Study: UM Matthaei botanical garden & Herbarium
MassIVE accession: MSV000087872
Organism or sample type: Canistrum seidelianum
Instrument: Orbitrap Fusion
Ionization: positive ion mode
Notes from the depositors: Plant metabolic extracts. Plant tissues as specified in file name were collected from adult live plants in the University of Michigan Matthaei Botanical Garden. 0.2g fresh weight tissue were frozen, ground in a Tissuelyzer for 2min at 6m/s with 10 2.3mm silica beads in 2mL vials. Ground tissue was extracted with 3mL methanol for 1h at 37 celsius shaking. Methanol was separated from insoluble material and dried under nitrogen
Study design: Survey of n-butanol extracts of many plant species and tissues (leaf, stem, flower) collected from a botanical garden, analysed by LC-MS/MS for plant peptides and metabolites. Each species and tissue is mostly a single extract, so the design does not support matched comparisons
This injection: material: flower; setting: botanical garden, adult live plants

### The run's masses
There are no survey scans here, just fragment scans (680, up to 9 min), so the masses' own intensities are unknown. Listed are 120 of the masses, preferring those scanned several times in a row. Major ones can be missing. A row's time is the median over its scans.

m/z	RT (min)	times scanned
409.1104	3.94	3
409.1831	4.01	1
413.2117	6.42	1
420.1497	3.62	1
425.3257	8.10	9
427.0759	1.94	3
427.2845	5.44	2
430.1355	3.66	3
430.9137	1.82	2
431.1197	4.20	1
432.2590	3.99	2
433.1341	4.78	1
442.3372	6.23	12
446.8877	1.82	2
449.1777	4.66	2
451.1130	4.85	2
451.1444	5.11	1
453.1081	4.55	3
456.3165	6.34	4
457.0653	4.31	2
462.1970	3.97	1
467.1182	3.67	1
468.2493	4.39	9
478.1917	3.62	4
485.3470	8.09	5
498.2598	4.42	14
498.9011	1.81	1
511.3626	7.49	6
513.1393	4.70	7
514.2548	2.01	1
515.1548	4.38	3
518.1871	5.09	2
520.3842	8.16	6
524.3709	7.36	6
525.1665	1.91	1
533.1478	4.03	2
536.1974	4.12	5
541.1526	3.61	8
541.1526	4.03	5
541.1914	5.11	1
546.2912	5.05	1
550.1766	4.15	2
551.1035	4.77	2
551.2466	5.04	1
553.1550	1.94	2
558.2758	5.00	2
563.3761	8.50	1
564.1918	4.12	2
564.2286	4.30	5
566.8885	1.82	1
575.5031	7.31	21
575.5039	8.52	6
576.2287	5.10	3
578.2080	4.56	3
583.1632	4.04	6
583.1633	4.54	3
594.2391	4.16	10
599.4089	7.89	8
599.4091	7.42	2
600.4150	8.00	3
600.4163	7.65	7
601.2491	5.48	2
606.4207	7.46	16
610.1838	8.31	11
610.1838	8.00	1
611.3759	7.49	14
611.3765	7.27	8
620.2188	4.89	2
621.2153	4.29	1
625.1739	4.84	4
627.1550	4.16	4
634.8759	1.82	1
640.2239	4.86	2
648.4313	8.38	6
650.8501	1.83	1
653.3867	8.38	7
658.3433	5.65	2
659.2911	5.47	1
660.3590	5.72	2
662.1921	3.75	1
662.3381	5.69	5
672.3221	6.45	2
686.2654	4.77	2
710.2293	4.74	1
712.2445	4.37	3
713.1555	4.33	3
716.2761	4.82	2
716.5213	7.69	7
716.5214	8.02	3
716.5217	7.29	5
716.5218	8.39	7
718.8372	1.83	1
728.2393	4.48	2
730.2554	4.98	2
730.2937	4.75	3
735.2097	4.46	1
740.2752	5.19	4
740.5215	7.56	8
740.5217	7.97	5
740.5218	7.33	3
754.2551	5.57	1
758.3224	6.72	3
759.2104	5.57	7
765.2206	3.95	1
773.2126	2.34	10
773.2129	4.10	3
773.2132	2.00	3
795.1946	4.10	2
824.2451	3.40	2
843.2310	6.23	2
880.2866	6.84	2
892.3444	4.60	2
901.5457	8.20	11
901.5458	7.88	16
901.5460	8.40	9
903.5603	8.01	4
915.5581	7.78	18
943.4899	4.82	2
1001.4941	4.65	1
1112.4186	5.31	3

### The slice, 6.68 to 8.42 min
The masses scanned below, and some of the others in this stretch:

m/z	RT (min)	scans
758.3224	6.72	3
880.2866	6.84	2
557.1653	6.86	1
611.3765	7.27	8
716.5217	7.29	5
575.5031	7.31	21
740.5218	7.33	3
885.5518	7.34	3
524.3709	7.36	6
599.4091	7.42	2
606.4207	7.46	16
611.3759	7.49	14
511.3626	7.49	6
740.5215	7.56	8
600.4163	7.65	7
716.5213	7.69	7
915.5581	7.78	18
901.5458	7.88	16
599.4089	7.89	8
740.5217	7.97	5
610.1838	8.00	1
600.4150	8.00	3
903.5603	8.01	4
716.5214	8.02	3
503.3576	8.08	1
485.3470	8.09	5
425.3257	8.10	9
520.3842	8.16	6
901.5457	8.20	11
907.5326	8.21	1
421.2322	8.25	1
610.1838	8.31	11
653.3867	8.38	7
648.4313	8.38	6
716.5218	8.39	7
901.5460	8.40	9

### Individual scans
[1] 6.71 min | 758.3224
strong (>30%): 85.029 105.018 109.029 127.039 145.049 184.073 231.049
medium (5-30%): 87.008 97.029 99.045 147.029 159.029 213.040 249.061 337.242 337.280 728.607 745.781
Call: Fragments with one fitting formula: 109.029 C6H5O2+, 105.018 C3H5O4+, 99.045 C5H7O2+, 97.029 C5H5O2+, 87.008 C3H3O3+, 85.029 C4H5O2+.

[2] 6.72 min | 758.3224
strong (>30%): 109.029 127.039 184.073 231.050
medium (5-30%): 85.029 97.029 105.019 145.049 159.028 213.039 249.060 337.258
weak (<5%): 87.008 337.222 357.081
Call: Formula candidates: C35H52NO17+ 0.62. The first would be C35H48O17 as [M+NH4]+. Assuming C35H52NO17+: assigned product ions: 357.081 C15H17O10+, 337.258 C17H37O6+, 337.222 C16H33O7+, 249.060 C9H13O8+, 231.050 C9H11O7+, 213.039 C9H9O6+, 159.028 C6H7O5+, 145.049 C6H9O4+, 127.039 C6H7O3+, 109.029 C6H5O2+, 105.019 C3H5O4+, 97.029 C5H5O2+, 87.008 C3H3O3+, 85.029 C4H5O2+.

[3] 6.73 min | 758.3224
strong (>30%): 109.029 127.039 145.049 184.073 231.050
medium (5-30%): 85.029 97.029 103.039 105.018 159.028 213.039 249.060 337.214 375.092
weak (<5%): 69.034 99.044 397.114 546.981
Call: Formula candidates: C35H52NO17+ 0.64. The first would be C35H48O17 as [M+NH4]+. Assuming C35H52NO17+: peaks explained: 397.114 C18H21O10+, 375.092 C15H19O11+, 249.060 C9H13O8+, 231.050 C9H11O7+, 213.039 C9H9O6+, 159.028 C6H7O5+, 145.049 C6H9O4+, 127.039 C6H7O3+, 109.029 C6H5O2+, 105.018 C3H5O4+, 103.039 C4H7O3+, 99.044 C5H7O2+, 97.029 C5H5O2+, 85.029 C4H5O2+, 69.034 C4H5O+.

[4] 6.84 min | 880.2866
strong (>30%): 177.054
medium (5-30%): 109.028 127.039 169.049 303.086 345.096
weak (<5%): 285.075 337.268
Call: Tentatively COc1cc(C=CC(=O)OCC2OC(COC(C)=O)(OC3OC(COC(C)=O)C(O)C(OC(C)=O)C3OC(C)=O)C(OC(=O)C=Cc3ccc(O)c(OC)c3)C2O)ccc1O or a related isomer (C40H46O21, [M+NH4]+). Confidence 0.53. Class: Carboxylic acids and derivatives.
Assigned peaks:
  345.096 = C18H17O7+
  303.086 = C16H15O6+
  285.075 = C16H13O5+
  177.054 = C10H9O3+
  169.049 = C8H9O4+
  127.039 = C6H7O3+
  109.028 = C6H5O2+

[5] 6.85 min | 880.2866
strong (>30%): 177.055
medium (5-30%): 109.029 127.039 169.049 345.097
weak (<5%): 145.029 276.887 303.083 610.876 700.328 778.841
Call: Tentatively COc1cc(C=CC(=O)OCC2OC(COC(C)=O)(OC3OC(COC(C)=O)C(O)C(OC(C)=O)C3OC(C)=O)C(OC(=O)C=Cc3ccc(O)c(OC)c3)C2O)ccc1O or a related isomer (C40H46O21, [M+NH4]+). Confidence 0.53. Class: Carboxylic acids and derivatives.
Assigned peaks:
  345.097 = C18H17O7+
  177.055 = C10H9O3+
  169.049 = C8H9O4+
  145.029 = C9H5O2+
  127.039 = C6H7O3+
  109.029 = C6H5O2+

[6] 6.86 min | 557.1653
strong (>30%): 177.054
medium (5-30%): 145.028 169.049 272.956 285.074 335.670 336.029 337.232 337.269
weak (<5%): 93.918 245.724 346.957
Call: Composition C28H29O12+; not identified further. Confidence 0.91.
Assigned peaks:
  177.054 = C10H9O3+
  169.049 = C8H9O4+
  145.028 = C9H5O2+

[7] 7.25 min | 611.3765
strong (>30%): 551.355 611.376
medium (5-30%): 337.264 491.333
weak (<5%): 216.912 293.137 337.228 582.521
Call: C31H56NaO10+; most likely C31H56O10 as [M+Na]+. No structure assigned. This ion alone may not settle the call. Confidence 0.82.
Assigned peaks:
  611.376 = C31H56NaO10+ precursor
  551.355 = C29H52NaO8+ (C2H4O2 lost)
  491.333 = C27H48NaO6+
  293.137 = C14H22NaO5+

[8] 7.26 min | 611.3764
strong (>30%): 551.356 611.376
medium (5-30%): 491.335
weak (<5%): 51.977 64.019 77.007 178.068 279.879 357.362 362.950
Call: C31H56NaO10+; most likely C31H56O10 as [M+Na]+. No structure assigned. This ion alone may not settle the call. Confidence 0.82.
Assigned peaks:
  611.376 = C31H56NaO10+ precursor
  551.356 = C29H52NaO8+ (C2H4O2 lost)
  491.335 = C27H48NaO6+

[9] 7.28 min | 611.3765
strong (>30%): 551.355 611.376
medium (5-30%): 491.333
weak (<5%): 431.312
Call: Best ion formula, uncertain: C31H56NaO10+. Confidence 0.68.
Assigned peaks:
  611.376 = C31H56NaO10+ precursor
  551.355 = C29H52NaO8+ (C2H4O2 lost)
  491.333 = C27H48NaO6+
  431.312 = C25H44NaO4+

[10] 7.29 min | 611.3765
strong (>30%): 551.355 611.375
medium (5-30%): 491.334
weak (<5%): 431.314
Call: Best ion formula, uncertain: C31H56NaO10+. Confidence 0.68.
Assigned peaks:
  611.375 = C31H56NaO10+ precursor
  551.355 = C29H52NaO8+ (C2H4O2 lost)
  491.334 = C27H48NaO6+
  431.314 = C25H44NaO4+

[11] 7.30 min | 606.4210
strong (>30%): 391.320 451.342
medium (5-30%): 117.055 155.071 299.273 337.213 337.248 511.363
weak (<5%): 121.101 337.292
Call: C31H60NO10+; most likely C31H56O10 as [M+NH4]+. No structure assigned. Much of the strong signal is not assigned to this ion.

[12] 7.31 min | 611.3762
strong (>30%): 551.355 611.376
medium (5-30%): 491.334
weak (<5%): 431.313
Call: Best ion formula, uncertain: C31H56NaO10+. Confidence 0.68.
Assigned peaks:
  611.376 = C31H56NaO10+ precursor
  551.355 = C29H52NaO8+ (C2H4O2 lost)
  491.334 = C27H48NaO6+
  431.313 = C25H44NaO4+

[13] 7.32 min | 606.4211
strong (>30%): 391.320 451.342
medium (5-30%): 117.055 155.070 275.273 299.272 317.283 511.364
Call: C31H60NO10+; most likely C31H56O10 as [M+NH4]+. No structure assigned. Much of the strong signal is not assigned to this ion.

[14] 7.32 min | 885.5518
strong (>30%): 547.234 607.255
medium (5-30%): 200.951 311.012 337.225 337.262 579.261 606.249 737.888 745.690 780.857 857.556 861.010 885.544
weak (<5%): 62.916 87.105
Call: Tentatively Pheophytin-b, C=Cc1c(C)c2cc3nc(c4c5[nH]c(cc6nc(cc1[nH]2)C(C=O)=C6CC)c(C)c5C(=O)C4C(=O)OC)C(CCC(=O)OCC=C(C)CCCC(C)CCCC(C)CCCC(C)C)C3C or a related isomer (C55H72N4O6, [M+H]+). Confidence 0.64. Class: Tetrapyrroles and derivatives.
Assigned peaks:
  885.544 = C55H73N4O6+ precursor
  857.556 = C54H73N4O5+ (CO lost)
  607.255 = C35H35N4O6+
  606.249 = C35H34N4O6+•
  579.261 = C34H35N4O5+
  547.234 = C33H31N4O4+
  337.225 = C17H29N4O3+

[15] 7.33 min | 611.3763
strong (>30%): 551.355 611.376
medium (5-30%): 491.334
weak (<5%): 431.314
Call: Best ion formula, uncertain: C31H56NaO10+. Confidence 0.68.
Assigned peaks:
  611.376 = C31H56NaO10+ precursor
  551.355 = C29H52NaO8+ (C2H4O2 lost)
  491.334 = C27H48NaO6+
  431.314 = C25H44NaO4+

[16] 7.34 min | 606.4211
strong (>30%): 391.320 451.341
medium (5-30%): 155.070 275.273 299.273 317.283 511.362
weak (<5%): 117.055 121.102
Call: C31H60NO10+; most likely C31H56O10 as [M+NH4]+. No structure assigned. Much of the strong signal is not assigned to this ion.

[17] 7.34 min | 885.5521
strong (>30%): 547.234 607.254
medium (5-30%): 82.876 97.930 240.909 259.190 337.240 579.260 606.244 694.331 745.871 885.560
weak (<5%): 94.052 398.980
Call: Tentatively Pheophytin-b, C=Cc1c(C)c2cc3nc(c4c5[nH]c(cc6nc(cc1[nH]2)C(C=O)=C6CC)c(C)c5C(=O)C4C(=O)OC)C(CCC(=O)OCC=C(C)CCCC(C)CCCC(C)CCCC(C)C)C3C or a related isomer (C55H72N4O6, [M+H]+). Confidence 0.64. Class: Tetrapyrroles and derivatives.
Assigned peaks:
  885.560 = C55H73N4O6+ precursor
  607.254 = C35H35N4O6+
  579.260 = C34H35N4O5+
  547.234 = C33H31N4O4+
  259.190 = C14H27O4+

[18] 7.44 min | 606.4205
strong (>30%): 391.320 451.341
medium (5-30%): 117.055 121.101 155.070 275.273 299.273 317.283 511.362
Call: C31H60NO10+; most likely C31H56O10 as [M+NH4]+. No structure assigned. Much of the strong signal is not assigned to this ion.

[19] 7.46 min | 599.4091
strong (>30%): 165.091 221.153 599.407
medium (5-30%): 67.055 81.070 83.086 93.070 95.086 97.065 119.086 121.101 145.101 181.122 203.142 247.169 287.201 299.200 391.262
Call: Best ion formula, uncertain: C40H55O4+. Confidence 0.81.
Assigned peaks:
  599.407 = C40H55O4+ precursor
  299.200 = C20H27O2+
  287.201 = C19H27O2+
  247.169 = C16H23O2+
  221.153 = C14H21O2+
  203.142 = C14H19O+
  181.122 = C11H17O2+
  165.091 = C10H13O2+
  145.101 = C11H13+
  121.101 = C9H13+
  119.086 = C9H11+
  97.065 = C6H9O+
  95.086 = C7H11+
  93.070 = C7H9+
  83.086 = C6H11+
  81.070 = C6H9+
  67.055 = C5H7+

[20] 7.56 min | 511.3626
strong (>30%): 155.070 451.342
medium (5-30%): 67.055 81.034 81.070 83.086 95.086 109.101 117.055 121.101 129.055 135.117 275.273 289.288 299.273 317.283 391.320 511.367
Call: Losses from the precursor: C2H4O2 to 451.342. Formula candidates: C29H51O7+ 0.84. The first would be C29H50O7 as [M+H]+. Assuming C29H51O7+: fragments: 451.342 C27H47O5+, 391.320 C25H43O3+, 317.283 C22H37O+, 299.273 C22H35+, 275.273 C20H35+, 155.070 C8H11O3+, 135.117 C10H15+, 129.055 C6H9O3+, 121.101 C9H13+, 117.055 C5H9O3+, 109.101 C8H13+, 95.086 C7H11+, 83.086 C6H11+, 81.070 C6H9+, 81.034 C5H5O+, 67.055 C5H7+.

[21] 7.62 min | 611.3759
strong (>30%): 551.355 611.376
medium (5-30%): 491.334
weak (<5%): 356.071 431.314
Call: This mass peaks at the same time as that of scan 11, and the two masses fit one molecule, C31H56O10, as [M+NH4]+ there and [M+Na]+ here. That would make the ion C31H56NaO10+.
Assigned peaks:
  611.376 = C31H56NaO10+ precursor
  551.355 = C29H52NaO8+ (C2H4O2 lost)
  491.334 = C27H48NaO6+
  431.314 = C25H44NaO4+

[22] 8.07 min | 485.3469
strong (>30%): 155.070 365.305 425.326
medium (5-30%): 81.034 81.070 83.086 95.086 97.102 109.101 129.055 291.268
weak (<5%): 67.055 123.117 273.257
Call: C27H49O7+; most likely C27H48O7 as [M+H]+. No structure assigned. Confidence 0.95.
Assigned peaks:
  425.326 = C25H45O5+ (C2H4O2 lost)
  365.305 = C23H41O3+
  291.268 = C20H35O+
  273.257 = C20H33+
  155.070 = C8H11O3+
  129.055 = C6H9O3+
  123.117 = C9H15+
  109.101 = C8H13+
  97.102 = C7H13+
  95.086 = C7H11+
  83.086 = C6H11+
  81.070 = C6H9+
  81.034 = C5H5O+
  67.055 = C5H7+

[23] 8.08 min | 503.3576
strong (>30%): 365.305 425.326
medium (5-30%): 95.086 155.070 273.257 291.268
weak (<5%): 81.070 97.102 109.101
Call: Best ion formula, uncertain: C27H51O8+. Confidence 0.65.
Assigned peaks:
  425.326 = C25H45O5+ (C2H6O3 lost)
  365.305 = C23H41O3+
  291.268 = C20H35O+
  273.257 = C20H33+
  155.070 = C8H11O3+
  109.101 = C8H13+
  97.102 = C7H13+
  95.086 = C7H11+
  81.070 = C6H9+
Candidates for C27H50O8 [M+H]+, with the chance of each:
  CC(=O)OC(CCCCCCCCCCCC(C)C)CCC(CC(=O)OC(CO)CO)OC(C)=O 0.14
  2-O-[(3r,9r)-3,9-bis(acetyloxy)eicosanoyl]-glycerol, CCCCCCCCCCCC(CCCCCC(CC(=O)OC(CO)CO)OC(C)=O)OC(C)=O 0.08
  CCCCCCCCCCCCCCC(O)CCC(CC(=O)OC(CO)COC(C)=O)OC(C)=O 0.06
  1,3-dihydroxypropan-2-yl (3R,6S)-3,6-diacetyloxyicosanoate, CCCCCCCCCCCCCCC(CCC(CC(=O)OC(CO)CO)OC(C)=O)OC(C)=O 0.06
  2-O-[(3r,8r)-3,8-bis(acetyloxy)eicosanoyl]-glycerol, CCCCCCCCCCCCC(CCCCC(CC(=O)OC(CO)CO)OC(C)=O)OC(C)=O 0.03
  other 0.63

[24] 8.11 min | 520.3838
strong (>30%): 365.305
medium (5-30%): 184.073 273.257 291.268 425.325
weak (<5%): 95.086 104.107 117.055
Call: C27H54NO8+; most likely C27H50O8 as [M+NH4]+. No structure assigned. Much of the strong signal is not assigned to this ion.

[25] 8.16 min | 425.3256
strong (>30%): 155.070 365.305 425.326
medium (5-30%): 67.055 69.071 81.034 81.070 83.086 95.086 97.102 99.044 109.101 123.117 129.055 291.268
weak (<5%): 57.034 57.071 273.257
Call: Best ion formula, uncertain: C25H45O5+. Confidence 0.53.
Assigned peaks:
  425.326 = C25H45O5+ precursor
  365.305 = C23H41O3+ (C2H4O2 lost)
  291.268 = C20H35O+
  273.257 = C20H33+
  155.070 = C8H11O3+
  129.055 = C6H9O3+
  123.117 = C9H15+
  109.101 = C8H13+
  99.044 = C5H7O2+
  97.102 = C7H13+
  95.086 = C7H11+
  83.086 = C6H11+
  81.070 = C6H9+
  81.034 = C5H5O+
  69.071 = C5H9+
  67.055 = C5H7+
  57.071 = C4H9+
  57.034 = C3H5O+

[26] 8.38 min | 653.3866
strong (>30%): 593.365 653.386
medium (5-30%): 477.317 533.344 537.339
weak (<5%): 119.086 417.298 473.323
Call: C33H58NaO11+; most likely C33H58O11 as [M+Na]+. No structure assigned. Confidence 0.73.
Assigned peaks:
  653.386 = C33H58NaO11+ precursor
  593.365 = C31H54NaO9+ (C2H4O2 lost)
  537.339 = C28H50NaO8+
  533.344 = C29H50NaO7+
  477.317 = C26H46NaO6+
  473.323 = C27H46NaO5+
  417.298 = C24H42NaO4+
  119.086 = C9H11+

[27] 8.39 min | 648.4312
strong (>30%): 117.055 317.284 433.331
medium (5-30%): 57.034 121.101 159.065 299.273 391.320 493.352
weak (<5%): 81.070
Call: Appears at about the same time as scan 26, and the two masses fit one molecule, C33H58O11, as [M+Na]+ there and [M+NH4]+ here. The ion is then C33H62NO11+.
Assigned peaks:
  391.320 = C25H43O3+
  317.284 = C22H37O+
  299.273 = C22H35+
  159.065 = C7H11O4+
  121.101 = C9H13+
  117.055 = C5H9O3+
  81.070 = C6H9+
  57.034 = C3H5O+

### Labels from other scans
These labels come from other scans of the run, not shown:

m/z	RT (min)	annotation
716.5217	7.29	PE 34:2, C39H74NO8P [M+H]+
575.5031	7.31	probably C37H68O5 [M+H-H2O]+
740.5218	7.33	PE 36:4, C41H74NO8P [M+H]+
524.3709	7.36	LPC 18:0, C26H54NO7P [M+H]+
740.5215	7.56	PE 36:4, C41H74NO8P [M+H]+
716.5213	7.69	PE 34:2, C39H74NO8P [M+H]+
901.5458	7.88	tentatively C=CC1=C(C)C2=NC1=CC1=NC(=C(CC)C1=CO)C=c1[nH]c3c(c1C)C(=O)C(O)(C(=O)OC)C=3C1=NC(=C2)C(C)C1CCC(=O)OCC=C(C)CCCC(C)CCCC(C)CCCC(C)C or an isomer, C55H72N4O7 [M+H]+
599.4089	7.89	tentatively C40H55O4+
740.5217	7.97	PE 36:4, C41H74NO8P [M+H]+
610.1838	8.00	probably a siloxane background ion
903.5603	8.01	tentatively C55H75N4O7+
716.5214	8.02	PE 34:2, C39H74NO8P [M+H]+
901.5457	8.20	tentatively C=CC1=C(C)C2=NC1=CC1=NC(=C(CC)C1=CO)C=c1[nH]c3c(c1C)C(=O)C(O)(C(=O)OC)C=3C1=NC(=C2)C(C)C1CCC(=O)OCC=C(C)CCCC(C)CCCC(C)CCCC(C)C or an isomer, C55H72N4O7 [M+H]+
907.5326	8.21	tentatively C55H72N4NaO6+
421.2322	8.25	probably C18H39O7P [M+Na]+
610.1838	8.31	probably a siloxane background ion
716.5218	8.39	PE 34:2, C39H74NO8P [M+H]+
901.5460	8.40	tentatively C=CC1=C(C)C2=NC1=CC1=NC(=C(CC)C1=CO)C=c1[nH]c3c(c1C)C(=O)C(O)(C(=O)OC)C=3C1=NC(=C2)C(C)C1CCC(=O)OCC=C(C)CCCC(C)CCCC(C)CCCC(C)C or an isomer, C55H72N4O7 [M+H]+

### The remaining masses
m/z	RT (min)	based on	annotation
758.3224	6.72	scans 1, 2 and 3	unassigned
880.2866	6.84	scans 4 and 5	tentatively COc1cc(C=CC(=O)OCC2OC(COC(C)=O)(OC3OC(COC(C)=O)C(O)C(OC(C)=O)C3OC(C)=O)C(OC(=O)C=Cc3ccc(O)c(OC)c3)C2O)ccc1O or an isomer, C40H46O21 [M+NH4]+
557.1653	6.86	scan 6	C28H29O12+
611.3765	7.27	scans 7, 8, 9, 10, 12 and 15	probably C31H56O10 [M+Na]+
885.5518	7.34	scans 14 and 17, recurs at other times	tentatively Pheophytin-b or an isomer, C55H72N4O6 [M+H]+ (perhaps background, or a peak's tail)
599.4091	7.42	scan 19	tentatively C40H55O4+
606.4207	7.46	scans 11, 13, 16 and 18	probably C31H56O10 [M+NH4]+ (the spectrum may be mixed)
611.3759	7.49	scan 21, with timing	probably [M+Na]+ of the molecule that gives 606.4207 (C31H56O10)
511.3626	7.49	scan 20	unassigned
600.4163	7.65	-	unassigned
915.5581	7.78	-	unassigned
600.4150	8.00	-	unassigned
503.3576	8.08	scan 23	tentatively C27H51O8+
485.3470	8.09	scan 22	probably C27H48O7 [M+H]+
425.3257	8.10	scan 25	tentatively C25H45O5+
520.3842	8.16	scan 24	probably C27H50O8 [M+NH4]+ (the spectrum may be mixed)
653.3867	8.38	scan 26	probably C33H58O11 [M+Na]+
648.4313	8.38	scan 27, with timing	probably [M+NH4]+ of the molecule that gives 653.3867 (C33H58O11)

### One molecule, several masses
- At 7.46 min, 2 masses probably come from one molecule, C31H56O10: 606.4207 [M+NH4]+ and 611.3759 [M+Na]+.
- At 8.38 min, 2 masses probably come from one molecule, C33H58O11: 653.3867 [M+Na]+ and 648.4313 [M+NH4]+.